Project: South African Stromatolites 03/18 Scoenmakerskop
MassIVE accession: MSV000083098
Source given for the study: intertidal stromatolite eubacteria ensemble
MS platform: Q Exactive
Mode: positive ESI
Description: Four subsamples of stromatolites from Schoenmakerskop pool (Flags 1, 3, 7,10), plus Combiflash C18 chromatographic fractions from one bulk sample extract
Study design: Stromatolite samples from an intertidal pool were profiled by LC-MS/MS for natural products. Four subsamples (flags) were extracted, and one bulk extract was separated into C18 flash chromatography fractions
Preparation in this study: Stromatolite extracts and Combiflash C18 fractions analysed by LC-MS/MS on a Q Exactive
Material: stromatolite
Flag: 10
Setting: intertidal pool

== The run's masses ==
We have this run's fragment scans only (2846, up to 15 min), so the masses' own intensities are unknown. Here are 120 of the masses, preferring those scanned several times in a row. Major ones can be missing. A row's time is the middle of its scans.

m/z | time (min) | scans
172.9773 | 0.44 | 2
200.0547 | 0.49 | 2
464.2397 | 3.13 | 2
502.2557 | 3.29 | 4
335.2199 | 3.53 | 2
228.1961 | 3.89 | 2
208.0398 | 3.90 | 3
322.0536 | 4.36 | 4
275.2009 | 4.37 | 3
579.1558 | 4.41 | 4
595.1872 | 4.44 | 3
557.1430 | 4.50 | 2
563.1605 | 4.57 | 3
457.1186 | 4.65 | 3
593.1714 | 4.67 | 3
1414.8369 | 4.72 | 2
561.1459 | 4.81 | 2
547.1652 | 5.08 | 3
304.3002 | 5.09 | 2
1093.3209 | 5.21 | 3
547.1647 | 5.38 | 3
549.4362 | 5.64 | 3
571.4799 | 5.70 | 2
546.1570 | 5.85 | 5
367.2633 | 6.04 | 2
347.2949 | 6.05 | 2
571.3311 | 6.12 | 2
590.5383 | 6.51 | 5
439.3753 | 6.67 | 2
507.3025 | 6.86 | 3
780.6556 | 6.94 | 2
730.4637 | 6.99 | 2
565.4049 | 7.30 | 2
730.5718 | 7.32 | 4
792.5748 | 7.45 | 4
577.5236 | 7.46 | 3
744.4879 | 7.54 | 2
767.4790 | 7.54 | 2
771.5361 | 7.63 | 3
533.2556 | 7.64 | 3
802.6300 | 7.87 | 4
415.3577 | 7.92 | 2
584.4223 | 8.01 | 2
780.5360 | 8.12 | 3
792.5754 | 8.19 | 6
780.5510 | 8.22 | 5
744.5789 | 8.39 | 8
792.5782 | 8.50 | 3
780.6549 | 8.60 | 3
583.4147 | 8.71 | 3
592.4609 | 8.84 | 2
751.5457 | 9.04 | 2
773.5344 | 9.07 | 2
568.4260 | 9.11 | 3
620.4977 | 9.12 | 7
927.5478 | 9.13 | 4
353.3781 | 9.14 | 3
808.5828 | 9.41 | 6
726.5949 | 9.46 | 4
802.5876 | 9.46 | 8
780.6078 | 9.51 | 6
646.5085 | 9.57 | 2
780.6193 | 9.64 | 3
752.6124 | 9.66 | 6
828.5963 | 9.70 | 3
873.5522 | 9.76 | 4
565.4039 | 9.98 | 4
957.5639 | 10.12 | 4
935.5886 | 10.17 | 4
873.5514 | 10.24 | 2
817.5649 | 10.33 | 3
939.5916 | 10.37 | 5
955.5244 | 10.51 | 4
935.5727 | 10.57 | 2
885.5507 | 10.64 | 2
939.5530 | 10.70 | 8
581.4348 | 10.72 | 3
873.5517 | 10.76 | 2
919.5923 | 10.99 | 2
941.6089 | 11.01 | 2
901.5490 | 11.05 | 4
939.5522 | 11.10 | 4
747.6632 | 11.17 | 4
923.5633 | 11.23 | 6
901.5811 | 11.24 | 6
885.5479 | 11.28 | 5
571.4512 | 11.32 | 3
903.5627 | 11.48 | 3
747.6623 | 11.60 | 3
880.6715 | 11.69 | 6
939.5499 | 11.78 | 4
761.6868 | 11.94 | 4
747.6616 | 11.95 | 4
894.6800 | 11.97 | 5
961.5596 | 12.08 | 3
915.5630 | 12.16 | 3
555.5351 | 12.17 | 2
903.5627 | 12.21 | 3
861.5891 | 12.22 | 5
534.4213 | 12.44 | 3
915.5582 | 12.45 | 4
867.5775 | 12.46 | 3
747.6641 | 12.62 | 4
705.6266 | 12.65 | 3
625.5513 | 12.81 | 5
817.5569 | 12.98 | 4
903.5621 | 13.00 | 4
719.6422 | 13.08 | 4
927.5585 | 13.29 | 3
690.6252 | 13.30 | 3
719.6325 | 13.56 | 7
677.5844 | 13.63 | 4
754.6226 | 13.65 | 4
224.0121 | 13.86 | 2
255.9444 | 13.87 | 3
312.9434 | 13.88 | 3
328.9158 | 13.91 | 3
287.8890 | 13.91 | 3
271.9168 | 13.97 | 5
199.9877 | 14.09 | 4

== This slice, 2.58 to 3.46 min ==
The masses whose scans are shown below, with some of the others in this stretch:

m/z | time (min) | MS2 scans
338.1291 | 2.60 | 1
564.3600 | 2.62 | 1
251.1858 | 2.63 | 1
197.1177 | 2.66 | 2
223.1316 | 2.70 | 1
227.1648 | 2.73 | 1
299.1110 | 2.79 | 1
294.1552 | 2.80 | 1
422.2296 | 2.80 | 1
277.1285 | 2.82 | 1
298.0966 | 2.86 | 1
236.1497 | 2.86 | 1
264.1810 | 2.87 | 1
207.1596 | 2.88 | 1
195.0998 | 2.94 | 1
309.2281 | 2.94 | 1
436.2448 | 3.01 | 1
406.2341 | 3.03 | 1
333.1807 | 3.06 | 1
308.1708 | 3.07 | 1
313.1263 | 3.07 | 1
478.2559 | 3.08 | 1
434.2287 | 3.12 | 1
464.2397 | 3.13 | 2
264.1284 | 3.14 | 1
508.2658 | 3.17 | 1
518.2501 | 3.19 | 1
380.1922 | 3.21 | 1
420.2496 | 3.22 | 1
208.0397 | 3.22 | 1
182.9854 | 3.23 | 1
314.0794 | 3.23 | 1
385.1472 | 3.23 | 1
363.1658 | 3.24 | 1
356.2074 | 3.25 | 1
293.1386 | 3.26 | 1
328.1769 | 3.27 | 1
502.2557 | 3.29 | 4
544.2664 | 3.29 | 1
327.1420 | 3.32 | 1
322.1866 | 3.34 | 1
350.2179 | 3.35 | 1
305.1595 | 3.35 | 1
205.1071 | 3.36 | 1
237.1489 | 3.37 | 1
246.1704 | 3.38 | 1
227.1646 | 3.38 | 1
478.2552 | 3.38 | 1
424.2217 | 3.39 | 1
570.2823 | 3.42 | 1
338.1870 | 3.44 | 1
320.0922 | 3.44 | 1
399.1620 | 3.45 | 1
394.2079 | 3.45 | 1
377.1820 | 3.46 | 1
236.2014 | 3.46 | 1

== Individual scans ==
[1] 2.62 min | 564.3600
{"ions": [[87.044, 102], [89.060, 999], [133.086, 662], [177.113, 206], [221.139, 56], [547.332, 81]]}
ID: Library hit: dodecaethylene glycol; C24H50O13; [M+NH4]+; OCCOCCOCCOCCOCCOCCOCCOCCOCCOCCOCCOCCO. Compound class: Organic oxygen compounds > Organooxygen compounds.
Annotated peaks: 87.044 = C4H7O2+; 89.060 = C4H9O2+; 133.086 = C6H13O3+; 177.113 = C8H17O4+; 221.139 = C10H21O5+; 547.332 = C24H51O13+

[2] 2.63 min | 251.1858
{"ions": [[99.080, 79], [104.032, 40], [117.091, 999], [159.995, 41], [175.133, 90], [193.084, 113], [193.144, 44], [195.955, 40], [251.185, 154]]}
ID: Likely formula C12H26O5 ([M+H]+, ion C12H27O5+). Class: Organooxygen compounds.
Annotated peaks: 99.080 = C6H11O+; 117.091 = C6H13O2+; 175.133 = C9H19O3+; 193.144 = C9H21O4+; 251.185 = precursor
Candidates for C12H26O5 [M+H]+, with the chance of each: CC(O)COCC(C)OC(C)COCC(C)O 29%; Tetrapropylene glycol, CC(O)COC(C)COC(C)COC(C)CO 18%; CC(O)COC(C)COCC(C)OCC(C)O 17%; 1-[2-[2-(2-hydroxypropoxy)propoxy]propoxy]propan-2-ol, CC(O)COCC(C)OCC(C)OCC(C)O 9%; 3-[3-[3-(3-hydroxypropoxy)propoxy]propoxy]propan-1-ol, OCCCOCCCOCCCOCCCO 9%; none of these 18%

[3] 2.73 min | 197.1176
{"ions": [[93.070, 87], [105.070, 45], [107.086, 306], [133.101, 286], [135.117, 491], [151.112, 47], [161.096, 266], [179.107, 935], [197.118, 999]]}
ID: [M+H]+, C11H16O3, CC1(C)CC(O)CC2(C)OC(=O)C=C12, Loliolide [level 2]. Class: Organoheterocyclic compounds / Benzofurans.
Annotated peaks: 93.070 = C7H9+; 105.070 = C8H9+; 107.086 = C8H11+; 133.101 = C10H13+; 135.117 = C10H15+; 151.112 = C10H15O+; 161.096 = C11H13O+; 179.107 = C11H15O2+; 197.118 = precursor

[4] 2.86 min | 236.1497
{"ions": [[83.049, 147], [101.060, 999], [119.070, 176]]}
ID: Composition C10H22NO5+; not identified further.
Annotated peaks: 83.049 = C5H7O+; 101.060 = C5H9O2+; 119.070 = C5H11O3+

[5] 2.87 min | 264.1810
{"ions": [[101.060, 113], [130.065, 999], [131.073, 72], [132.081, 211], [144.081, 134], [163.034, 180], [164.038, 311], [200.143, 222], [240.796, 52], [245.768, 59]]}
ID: Fragments with one fitting formula: 101.060 C5H9O2+. No confident formula. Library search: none.

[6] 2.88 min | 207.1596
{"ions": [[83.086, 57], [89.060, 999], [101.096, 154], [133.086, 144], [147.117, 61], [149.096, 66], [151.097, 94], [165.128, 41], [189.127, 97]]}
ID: [M+H]+ of C10H22O4; best candidate, uncertain: Triethylene glycol monobutyl ether, CCCCOCCOCCOCCO. Class: Organooxygen compounds.
Annotated peaks: 83.086 = C6H11+; 89.060 = C4H9O2+; 101.096 = C6H13O+; 133.086 = C6H13O3+; 151.097 = C6H15O4+
Candidates for C10H22O4 [M+H]+, with the chance of each: Triethylene glycol monobutyl ether, CCCCOCCOCCOCCO 61%; none of these 39%

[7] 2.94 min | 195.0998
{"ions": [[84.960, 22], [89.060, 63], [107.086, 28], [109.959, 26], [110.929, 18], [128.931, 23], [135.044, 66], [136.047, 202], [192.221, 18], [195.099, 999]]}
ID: Fragments with one fitting formula: 107.086 C8H11+, 89.060 C4H9O2+. No confident formula. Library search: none.

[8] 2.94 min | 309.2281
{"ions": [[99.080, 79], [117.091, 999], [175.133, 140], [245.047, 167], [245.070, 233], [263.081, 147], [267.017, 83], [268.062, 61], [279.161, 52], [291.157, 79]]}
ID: Likely formula C15H32O6 ([M+H]+, ion C15H33O6+). A better scan would help confirm this.
Annotated peaks: 99.080 = C6H11O+; 117.091 = C6H13O2+; 175.133 = C9H19O3+
Candidates for C15H32O6 [M+H]+, with the chance of each: PPG (5), CC(O)COC(C)COC(C)COC(C)COC(C)CO 24%; OCCCOCCCOCCCOCCCOCCCO 5%; CC(O)COCC(C)OC(C)COCC(C)OC(C)CO 5%; COC(C)COCC(C)OCCOC(C)COCC(C)O 3%; none of these 63%

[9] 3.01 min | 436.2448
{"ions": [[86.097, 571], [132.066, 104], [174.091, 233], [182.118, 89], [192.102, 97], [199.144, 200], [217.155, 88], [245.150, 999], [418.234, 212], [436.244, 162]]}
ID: Likely formula C22H33N3O6 ([M+H]+, ion C22H34N3O6+).
Annotated peaks: 86.097 = C5H12N+; 132.066 = C5H10NO3+; 174.091 = C11H12NO+; 182.118 = C10H16NO2+; 192.102 = C11H14NO2+; 199.144 = C10H19N2O2+; 217.155 = C10H21N2O3+; 245.150 = C11H21N2O4+; 418.234 = C22H32N3O5+; 436.244 = precursor

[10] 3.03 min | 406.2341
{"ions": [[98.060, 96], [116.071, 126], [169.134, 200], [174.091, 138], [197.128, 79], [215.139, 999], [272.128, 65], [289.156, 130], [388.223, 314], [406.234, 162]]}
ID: Composition C21H32N3O5+; not identified further.
Annotated peaks: 98.060 = C5H8NO+; 116.071 = C5H10NO2+; 169.134 = C9H17N2O+; 174.091 = C11H12NO+; 197.128 = C10H17N2O2+; 215.139 = C10H19N2O3+; 272.128 = C16H18NO3+; 289.156 = C16H21N2O3+; 388.223 = C21H30N3O4+; 406.234 = precursor

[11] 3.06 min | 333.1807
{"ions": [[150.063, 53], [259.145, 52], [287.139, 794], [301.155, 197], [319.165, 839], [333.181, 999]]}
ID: Likely formula C18H24N2O4 ([M+H]+, ion C18H25N2O4+).
Annotated peaks: 259.145 = C15H19N2O2+; 287.139 = C16H19N2O3+; 301.155 = C17H21N2O3+; 319.165 = C17H23N2O4+; 333.181 = precursor

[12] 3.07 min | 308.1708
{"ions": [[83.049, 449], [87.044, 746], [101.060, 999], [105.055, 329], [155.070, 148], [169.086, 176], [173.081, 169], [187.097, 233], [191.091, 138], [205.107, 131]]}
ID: Likely formula C13H22O7 ([M+NH4]+, ion C13H26NO7+).
Annotated peaks: 83.049 = C5H7O+; 87.044 = C4H7O2+; 101.060 = C5H9O2+; 105.055 = C4H9O3+; 155.070 = C8H11O3+; 169.086 = C9H13O3+; 173.081 = C8H13O4+; 187.097 = C9H15O4+; 191.091 = C8H15O5+; 205.107 = C9H17O5+
Candidates for C13H22O7 [M+NH4]+, with the chance of each: COC(=O)CC(C)OC(=O)CC(C)OC(=O)CC(C)O 6%; 3-[3-(4-hydroxybutanoyloxy)pentanoyloxy]butanoic acid, CCC(CC(=O)OC(C)CC(=O)O)OC(=O)CCCO 4%; none of these 90%

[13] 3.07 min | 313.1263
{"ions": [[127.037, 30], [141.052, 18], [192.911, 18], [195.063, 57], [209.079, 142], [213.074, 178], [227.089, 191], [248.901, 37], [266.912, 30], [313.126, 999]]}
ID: Elutes with scan 12, and together they fit one molecule, C13H22O7, as [M+NH4]+ there and [M+Na]+ here. The ion is then C13H22NaO7+.
Annotated peaks: 127.037 = C4H8NaO3+; 141.052 = C5H10NaO3+; 195.063 = C8H12NaO4+; 209.079 = C9H14NaO4+; 213.074 = C8H14NaO5+; 227.089 = C9H16NaO5+; 313.126 = precursor
Candidates for C13H22O7 [M+Na]+, with the chance of each: COC(=O)CC(C)OC(=O)CC(C)OC(=O)CC(C)O 12%; 4-[3-(5-hydroxypentanoyloxy)butanoyloxy]butanoic acid, CC(CC(=O)OCCCC(=O)O)OC(=O)CCCCO 4%; 3-[3-(4-hydroxybutanoyloxy)pentanoyloxy]butanoic acid, CCC(CC(=O)OC(C)CC(=O)O)OC(=O)CCCO 3%; none of these 81%

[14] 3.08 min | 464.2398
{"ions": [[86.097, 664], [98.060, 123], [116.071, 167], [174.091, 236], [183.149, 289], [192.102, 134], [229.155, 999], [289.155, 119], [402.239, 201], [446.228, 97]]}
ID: Likely formula C23H33N3O7 ([M+H]+, ion C23H34N3O7+).
Annotated peaks: 86.097 = C5H12N+; 98.060 = C5H8NO+; 116.071 = C5H10NO2+; 174.091 = C11H12NO+; 183.149 = C10H19N2O+; 192.102 = C11H14NO2+; 229.155 = C11H21N2O3+; 289.155 = C16H21N2O3+; 402.239 = C22H32N3O4+; 446.228 = C23H32N3O6+

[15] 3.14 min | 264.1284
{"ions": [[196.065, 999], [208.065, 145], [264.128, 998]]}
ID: [M+H]+ of C12H17N5S; a weak lead is CSc1nc(NCC=C(C)C)c2ncn(C)c2n1 or something close to it. Class: Imidazopyrimidines.
Annotated peaks: 196.065 = C7H10N5S+; 208.065 = C8H10N5S+; 264.128 = precursor
Candidates for C12H17N5S [M+H]+, with the chance of each: CSc1nc(NCC=C(C)C)c2ncn(C)c2n1 50%; CSc1nc(NCC=C(C)C)c2c(ncn2C)n1 9%; CSc1nc(NCC=C(C)C)c2n[nH]c(C)c2n1 3%; none of these 38%

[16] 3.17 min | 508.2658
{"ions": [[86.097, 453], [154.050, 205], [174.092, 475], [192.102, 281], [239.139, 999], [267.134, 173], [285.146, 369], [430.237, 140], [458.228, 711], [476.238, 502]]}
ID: Best ion formula, uncertain: C25H38N3O8+.
Annotated peaks: 86.097 = C5H12N+; 154.050 = C7H8NO3+; 174.092 = C11H12NO+; 192.102 = C11H14NO2+; 239.139 = C12H19N2O3+; 267.134 = C13H19N2O4+; 285.146 = C13H21N2O5+; 458.228 = C24H32N3O6+; 476.238 = C24H34N3O7+

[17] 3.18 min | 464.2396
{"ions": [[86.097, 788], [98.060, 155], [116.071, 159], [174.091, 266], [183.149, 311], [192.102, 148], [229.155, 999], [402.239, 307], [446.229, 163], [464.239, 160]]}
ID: Likely formula C23H33N3O7 ([M+H]+, ion C23H34N3O7+).
Annotated peaks: 86.097 = C5H12N+; 98.060 = C5H8NO+; 116.071 = C5H10NO2+; 174.091 = C11H12NO+; 183.149 = C10H19N2O+; 192.102 = C11H14NO2+; 229.155 = C11H21N2O3+; 402.239 = C22H32N3O4+; 446.229 = C23H32N3O6+; 464.239 = precursor

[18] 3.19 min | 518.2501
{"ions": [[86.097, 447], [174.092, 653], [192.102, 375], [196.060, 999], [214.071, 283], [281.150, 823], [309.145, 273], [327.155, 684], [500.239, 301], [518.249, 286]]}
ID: Best ion formula, uncertain: C26H36N3O8+.
Annotated peaks: 86.097 = C5H12N+; 174.092 = C11H12NO+; 192.102 = C11H14NO2+; 196.060 = C9H10NO4+; 214.071 = C9H12NO5+; 281.150 = C14H21N2O4+; 309.145 = C15H21N2O5+; 327.155 = C15H23N2O6+; 500.239 = C26H34N3O7+; 518.249 = precursor

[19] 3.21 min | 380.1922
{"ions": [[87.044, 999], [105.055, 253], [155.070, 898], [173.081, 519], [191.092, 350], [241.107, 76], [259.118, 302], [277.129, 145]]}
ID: Likely formula C16H26O9 ([M+NH4]+, ion C16H30NO9+). Class: Carboxylic acids and derivatives.
Annotated peaks: 87.044 = C4H7O2+; 105.055 = C4H9O3+; 155.070 = C8H11O3+; 173.081 = C8H13O4+; 191.092 = C8H15O5+; 259.118 = C12H19O6+; 277.129 = C12H21O7+
Candidates for C16H26O9 [M+NH4]+, with the chance of each: CC(O)CC(=O)OC(C)CC(=O)OC(C)CC(=O)OC(C)CC(=O)O 52%; none of these 48%

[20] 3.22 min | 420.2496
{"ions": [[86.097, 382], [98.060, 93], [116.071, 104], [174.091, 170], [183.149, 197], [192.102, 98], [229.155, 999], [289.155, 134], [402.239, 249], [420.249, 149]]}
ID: Likely formula C22H33N3O5 ([M+H]+, ion C22H34N3O5+).
Annotated peaks: 86.097 = C5H12N+; 98.060 = C5H8NO+; 116.071 = C5H10NO2+; 174.091 = C11H12NO+; 183.149 = C10H19N2O+; 192.102 = C11H14NO2+; 229.155 = C11H21N2O3+; 289.155 = C16H21N2O3+; 402.239 = C22H32N3O4+; 420.249 = precursor

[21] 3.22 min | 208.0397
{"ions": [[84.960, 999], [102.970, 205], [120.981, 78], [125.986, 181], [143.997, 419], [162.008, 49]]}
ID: Probably not a sample metabolite as such: calcium adduct ion, CaC7H10N3O2+.

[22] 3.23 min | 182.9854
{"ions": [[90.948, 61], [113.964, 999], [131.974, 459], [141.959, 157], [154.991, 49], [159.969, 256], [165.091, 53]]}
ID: Reads as inorganic or metal-containing ion.

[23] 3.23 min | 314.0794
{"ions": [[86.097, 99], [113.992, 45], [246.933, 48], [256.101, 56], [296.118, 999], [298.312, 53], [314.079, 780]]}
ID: Composition C18H13NNaO3+; not identified further. This ion alone may not settle the call.

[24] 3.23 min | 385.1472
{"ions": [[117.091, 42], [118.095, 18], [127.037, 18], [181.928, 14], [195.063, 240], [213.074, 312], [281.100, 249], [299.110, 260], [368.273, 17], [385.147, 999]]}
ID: Appears at about the same time as scan 19, and the two masses fit one molecule, C16H26O9, as [M+NH4]+ there and [M+Na]+ here. [M+Na]+ of C16H26O9; a weak lead is CC(O)CC(=O)OC(C)CC(=O)OC(C)CC(=O)OC(C)CC(=O)O or something close to it. Class: Carboxylic acids and derivatives.
Annotated peaks: 117.091 = C6H13O2+; 127.037 = C4H8NaO3+; 195.063 = C8H12NaO4+; 213.074 = C8H14NaO5+; 281.100 = C12H18NaO6+; 299.110 = C12H20NaO7+; 385.147 = precursor
Candidates for C16H26O9 [M+Na]+, with the chance of each: CC(O)CC(=O)OC(C)CC(=O)OC(C)CC(=O)OC(C)CC(=O)O 46%; none of these 54%

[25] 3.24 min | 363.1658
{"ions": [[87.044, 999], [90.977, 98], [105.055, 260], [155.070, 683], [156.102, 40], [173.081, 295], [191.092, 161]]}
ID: Appears at about the same time as scan 24, and together they fit one molecule, C16H26O9, as [M+Na]+ there and [M+H]+ here. [M+H]+ of C16H26O9; a weak lead is CC(O)CC(=O)OC(C)CC(=O)OC(C)CC(=O)OC(C)CC(=O)O or something close to it. Class: Carboxylic acids and derivatives.
Annotated peaks: 87.044 = C4H7O2+; 105.055 = C4H9O3+; 155.070 = C8H11O3+; 173.081 = C8H13O4+; 191.092 = C8H15O5+
Candidates for C16H26O9 [M+H]+, with the chance of each: CC(O)CC(=O)OC(C)CC(=O)OC(C)CC(=O)OC(C)CC(=O)O 38%; none of these 62%

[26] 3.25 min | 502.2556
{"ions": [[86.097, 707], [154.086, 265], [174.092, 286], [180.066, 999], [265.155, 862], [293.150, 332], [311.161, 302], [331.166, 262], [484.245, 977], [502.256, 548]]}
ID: Best ion formula, uncertain: C26H36N3O7+.
Annotated peaks: 86.097 = C5H12N+; 154.086 = C8H12NO2+; 174.092 = C11H12NO+; 180.066 = C9H10NO3+; 265.155 = C14H21N2O3+; 293.150 = C15H21N2O4+; 311.161 = C15H23N2O5+; 331.166 = C18H23N2O4+; 484.245 = C26H34N3O6+; 502.256 = precursor

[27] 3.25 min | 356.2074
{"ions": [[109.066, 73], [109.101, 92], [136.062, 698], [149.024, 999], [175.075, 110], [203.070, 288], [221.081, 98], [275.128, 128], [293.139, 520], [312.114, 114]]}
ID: Likely formula C18H26O6 ([M+NH4]+, ion C18H30NO6+).
Annotated peaks: 109.066 = C7H9O+; 109.101 = C8H13+; 149.024 = C8H5O3+; 175.075 = C11H11O2+; 275.128 = C16H19O4+; 293.139 = C16H21O5+

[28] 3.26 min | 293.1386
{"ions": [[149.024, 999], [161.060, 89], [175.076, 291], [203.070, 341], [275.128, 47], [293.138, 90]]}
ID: Composition C16H21O5+; not identified further.
Annotated peaks: 149.024 = C8H5O3+; 161.060 = C10H9O2+; 175.076 = C11H11O2+; 203.070 = C12H11O3+; 275.128 = C16H19O4+; 293.138 = precursor

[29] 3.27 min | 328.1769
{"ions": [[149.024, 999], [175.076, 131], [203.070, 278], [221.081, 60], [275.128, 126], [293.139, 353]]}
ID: Likely formula C16H22O6 ([M+NH4]+, ion C16H26NO6+). Class: Benzene and substituted derivatives.
Annotated peaks: 149.024 = C8H5O3+; 175.076 = C11H11O2+; 275.128 = C16H19O4+; 293.139 = C16H21O5+
Candidates for C16H22O6 [M+NH4]+, with the chance of each: bis(2-hydroxy-2-methylpropyl) benzene-1,4-dicarboxylate, CC(C)(O)COC(=O)c1ccc(C(=O)OCC(C)(C)O)cc1 10%; bis(3-hydroxybutan-2-yl) benzene-1,4-dicarboxylate, CC(O)C(C)OC(=O)c1ccc(C(=O)OC(C)C(C)O)cc1 4%; bis(2-hydroxybutyl) benzene-1,4-dicarboxylate, CCC(O)COC(=O)c1ccc(C(=O)OCC(O)CC)cc1 3%; none of these 83%

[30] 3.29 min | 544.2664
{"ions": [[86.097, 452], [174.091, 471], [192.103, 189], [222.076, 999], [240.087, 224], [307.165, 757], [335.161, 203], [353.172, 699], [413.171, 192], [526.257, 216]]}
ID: Likely formula C28H37N3O8 ([M+H]+, ion C28H38N3O8+). Class: Carboxylic acids and derivatives.
Annotated peaks: 86.097 = C5H12N+; 174.091 = C11H12NO+; 192.103 = C11H14NO2+; 222.076 = C11H12NO4+; 240.087 = C11H14NO5+; 307.165 = C16H23N2O4+; 335.161 = C17H23N2O5+; 353.172 = C17H25N2O6+; 413.171 = C22H25N2O6+; 526.257 = C28H36N3O7+

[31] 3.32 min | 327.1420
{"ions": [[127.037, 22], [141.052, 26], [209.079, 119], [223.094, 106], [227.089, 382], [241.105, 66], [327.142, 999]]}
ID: Likely formula C14H24O7 ([M+Na]+, ion C14H24NaO7+).
Annotated peaks: 127.037 = C4H8NaO3+; 141.052 = C5H10NaO3+; 209.079 = C9H14NaO4+; 223.094 = C10H16NaO4+; 227.089 = C9H16NaO5+; 241.105 = C10H18NaO5+; 327.142 = precursor

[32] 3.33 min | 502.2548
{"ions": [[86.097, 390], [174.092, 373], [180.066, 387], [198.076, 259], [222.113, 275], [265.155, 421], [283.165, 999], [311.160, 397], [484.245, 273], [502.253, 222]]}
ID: Likely formula C26H35N3O7 ([M+H]+, ion C26H36N3O7+). Class: Carboxylic acids and derivatives.
Annotated peaks: 86.097 = C5H12N+; 174.092 = C11H12NO+; 180.066 = C9H10NO3+; 198.076 = C9H12NO4+; 222.113 = C12H16NO3+; 265.155 = C14H21N2O3+; 283.165 = C14H23N2O4+; 311.160 = C15H23N2O5+; 484.245 = C26H34N3O6+; 502.253 = precursor

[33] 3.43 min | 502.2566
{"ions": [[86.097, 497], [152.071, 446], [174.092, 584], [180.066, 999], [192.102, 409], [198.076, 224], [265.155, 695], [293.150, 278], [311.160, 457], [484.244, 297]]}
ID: Best ion formula, uncertain: C26H36N3O7+.
Annotated peaks: 86.097 = C5H12N+; 152.071 = C8H10NO2+; 174.092 = C11H12NO+; 180.066 = C9H10NO3+; 192.102 = C11H14NO2+; 198.076 = C9H12NO4+; 265.155 = C14H21N2O3+; 293.150 = C15H21N2O4+; 311.160 = C15H23N2O5+; 484.244 = C26H34N3O6+

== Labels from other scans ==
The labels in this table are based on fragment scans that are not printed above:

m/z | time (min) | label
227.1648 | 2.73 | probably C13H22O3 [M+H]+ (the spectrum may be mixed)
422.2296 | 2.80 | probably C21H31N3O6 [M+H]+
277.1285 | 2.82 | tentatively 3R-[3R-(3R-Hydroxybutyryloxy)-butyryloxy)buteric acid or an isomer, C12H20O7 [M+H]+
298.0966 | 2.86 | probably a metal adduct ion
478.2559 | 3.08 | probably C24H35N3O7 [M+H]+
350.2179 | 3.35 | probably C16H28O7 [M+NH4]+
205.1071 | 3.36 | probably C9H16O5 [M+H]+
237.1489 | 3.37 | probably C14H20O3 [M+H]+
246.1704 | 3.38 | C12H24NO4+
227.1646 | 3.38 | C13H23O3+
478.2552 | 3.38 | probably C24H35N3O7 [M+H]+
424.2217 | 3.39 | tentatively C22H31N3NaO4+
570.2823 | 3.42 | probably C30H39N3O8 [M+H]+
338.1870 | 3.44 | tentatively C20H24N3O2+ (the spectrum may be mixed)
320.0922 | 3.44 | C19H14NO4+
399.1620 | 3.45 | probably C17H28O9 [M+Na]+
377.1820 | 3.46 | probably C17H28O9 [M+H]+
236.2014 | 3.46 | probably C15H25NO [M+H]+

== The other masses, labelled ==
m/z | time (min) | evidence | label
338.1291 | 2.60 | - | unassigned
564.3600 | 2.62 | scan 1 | putatively dodecaethylene glycol, C24H50O13 [M+NH4]+, usually a lab contaminant
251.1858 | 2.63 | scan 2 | probably C12H26O5 [M+H]+
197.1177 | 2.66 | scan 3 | putatively Loliolide, C11H16O3 [M+H]+
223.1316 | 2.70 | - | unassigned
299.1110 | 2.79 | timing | probably [M+Na]+ of the molecule that gives 277.1285 (C12H20O7)
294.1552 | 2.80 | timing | probably [M+NH4]+ of the molecule that gives 277.1285 (C12H20O7)
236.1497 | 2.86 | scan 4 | C10H22NO5+
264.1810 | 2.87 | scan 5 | unassigned
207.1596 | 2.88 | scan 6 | tentatively Triethylene glycol monobutyl ether, C10H22O4 [M+H]+, usually a lab contaminant
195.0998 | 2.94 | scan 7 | unassigned
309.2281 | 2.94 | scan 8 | probably C15H32O6 [M+H]+
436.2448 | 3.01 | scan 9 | probably C22H33N3O6 [M+H]+
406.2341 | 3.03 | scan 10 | C21H32N3O5+
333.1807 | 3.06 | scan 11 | probably C18H24N2O4 [M+H]+
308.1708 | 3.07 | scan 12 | probably C13H22O7 [M+NH4]+
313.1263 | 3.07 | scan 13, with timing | probably [M+Na]+ of the molecule that gives 308.1708 (C13H22O7)
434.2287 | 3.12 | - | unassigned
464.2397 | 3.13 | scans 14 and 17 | probably C23H33N3O7 [M+H]+
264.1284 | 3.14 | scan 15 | tentatively CSc1nc(NCC=C(C)C)c2ncn(C)c2n1 or an isomer, C12H17N5S [M+H]+
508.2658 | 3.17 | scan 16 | tentatively C25H38N3O8+
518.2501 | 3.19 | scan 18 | tentatively C26H36N3O8+
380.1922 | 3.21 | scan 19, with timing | probably [M+NH4]+ of the molecule that gives 363.1658 (C16H26O9)
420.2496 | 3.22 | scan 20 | probably C22H33N3O5 [M+H]+
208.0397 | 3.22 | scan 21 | probably a calcium adduct ion
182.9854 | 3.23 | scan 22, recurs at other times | probably an inorganic or metal-containing ion (perhaps background, or a peak's tail)
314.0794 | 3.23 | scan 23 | probably C18H13NNaO3+
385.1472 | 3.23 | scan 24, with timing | probably [M+Na]+ of the molecule that gives 363.1658 (C16H26O9)
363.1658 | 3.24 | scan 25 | tentatively CC(O)CC(=O)OC(C)CC(=O)OC(C)CC(=O)OC(C)CC(=O)O or an isomer, C16H26O9 [M+H]+
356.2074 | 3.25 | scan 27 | probably C18H26O6 [M+NH4]+
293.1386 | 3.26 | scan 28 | C16H21O5+
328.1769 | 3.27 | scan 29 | probably C16H22O6 [M+NH4]+
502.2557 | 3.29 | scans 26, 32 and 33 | probably C26H35N3O7 [M+H]+
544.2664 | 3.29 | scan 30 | probably C28H37N3O8 [M+H]+
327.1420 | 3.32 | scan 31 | probably C14H24O7 [M+Na]+
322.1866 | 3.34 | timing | probably [M+NH4]+ of the molecule that gives 327.1420 (C14H24O7)
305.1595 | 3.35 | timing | probably [M+H]+ of the molecule that gives 327.1420 (C14H24O7)
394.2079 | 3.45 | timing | probably [M+NH4]+ of the molecule that gives 377.1820 (C17H28O9)

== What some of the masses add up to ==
- At 2.82 min, 3 masses probably come from one molecule, tentatively 3R-[3R-(3R-Hydroxybutyryloxy)-butyryloxy)buteric acid or an isomer (C12H20O7): 277.1285 [M+H]+, 299.1110 [M+Na]+ and 294.1552 [M+NH4]+.
- At 3.07 min, 2 masses probably come from one molecule, C13H22O7: 308.1708 [M+NH4]+ and 313.1263 [M+Na]+.
- At 3.24 min, 3 masses probably come from one molecule, tentatively CC(O)CC(=O)OC(C)CC(=O)OC(C)CC(=O)OC(C)CC(=O)O or an isomer (C16H26O9): 363.1658 [M+H]+, 385.1472 [M+Na]+ and 380.1922 [M+NH4]+.
- At 3.32 min, 3 masses probably come from one molecule, C14H24O7: 327.1420 [M+Na]+, 305.1595 [M+H]+ and 322.1866 [M+NH4]+.
- At 3.46 min, 2 masses probably come from one molecule, C17H28O9: 377.1820 [M+H]+ and 394.2079 [M+NH4]+.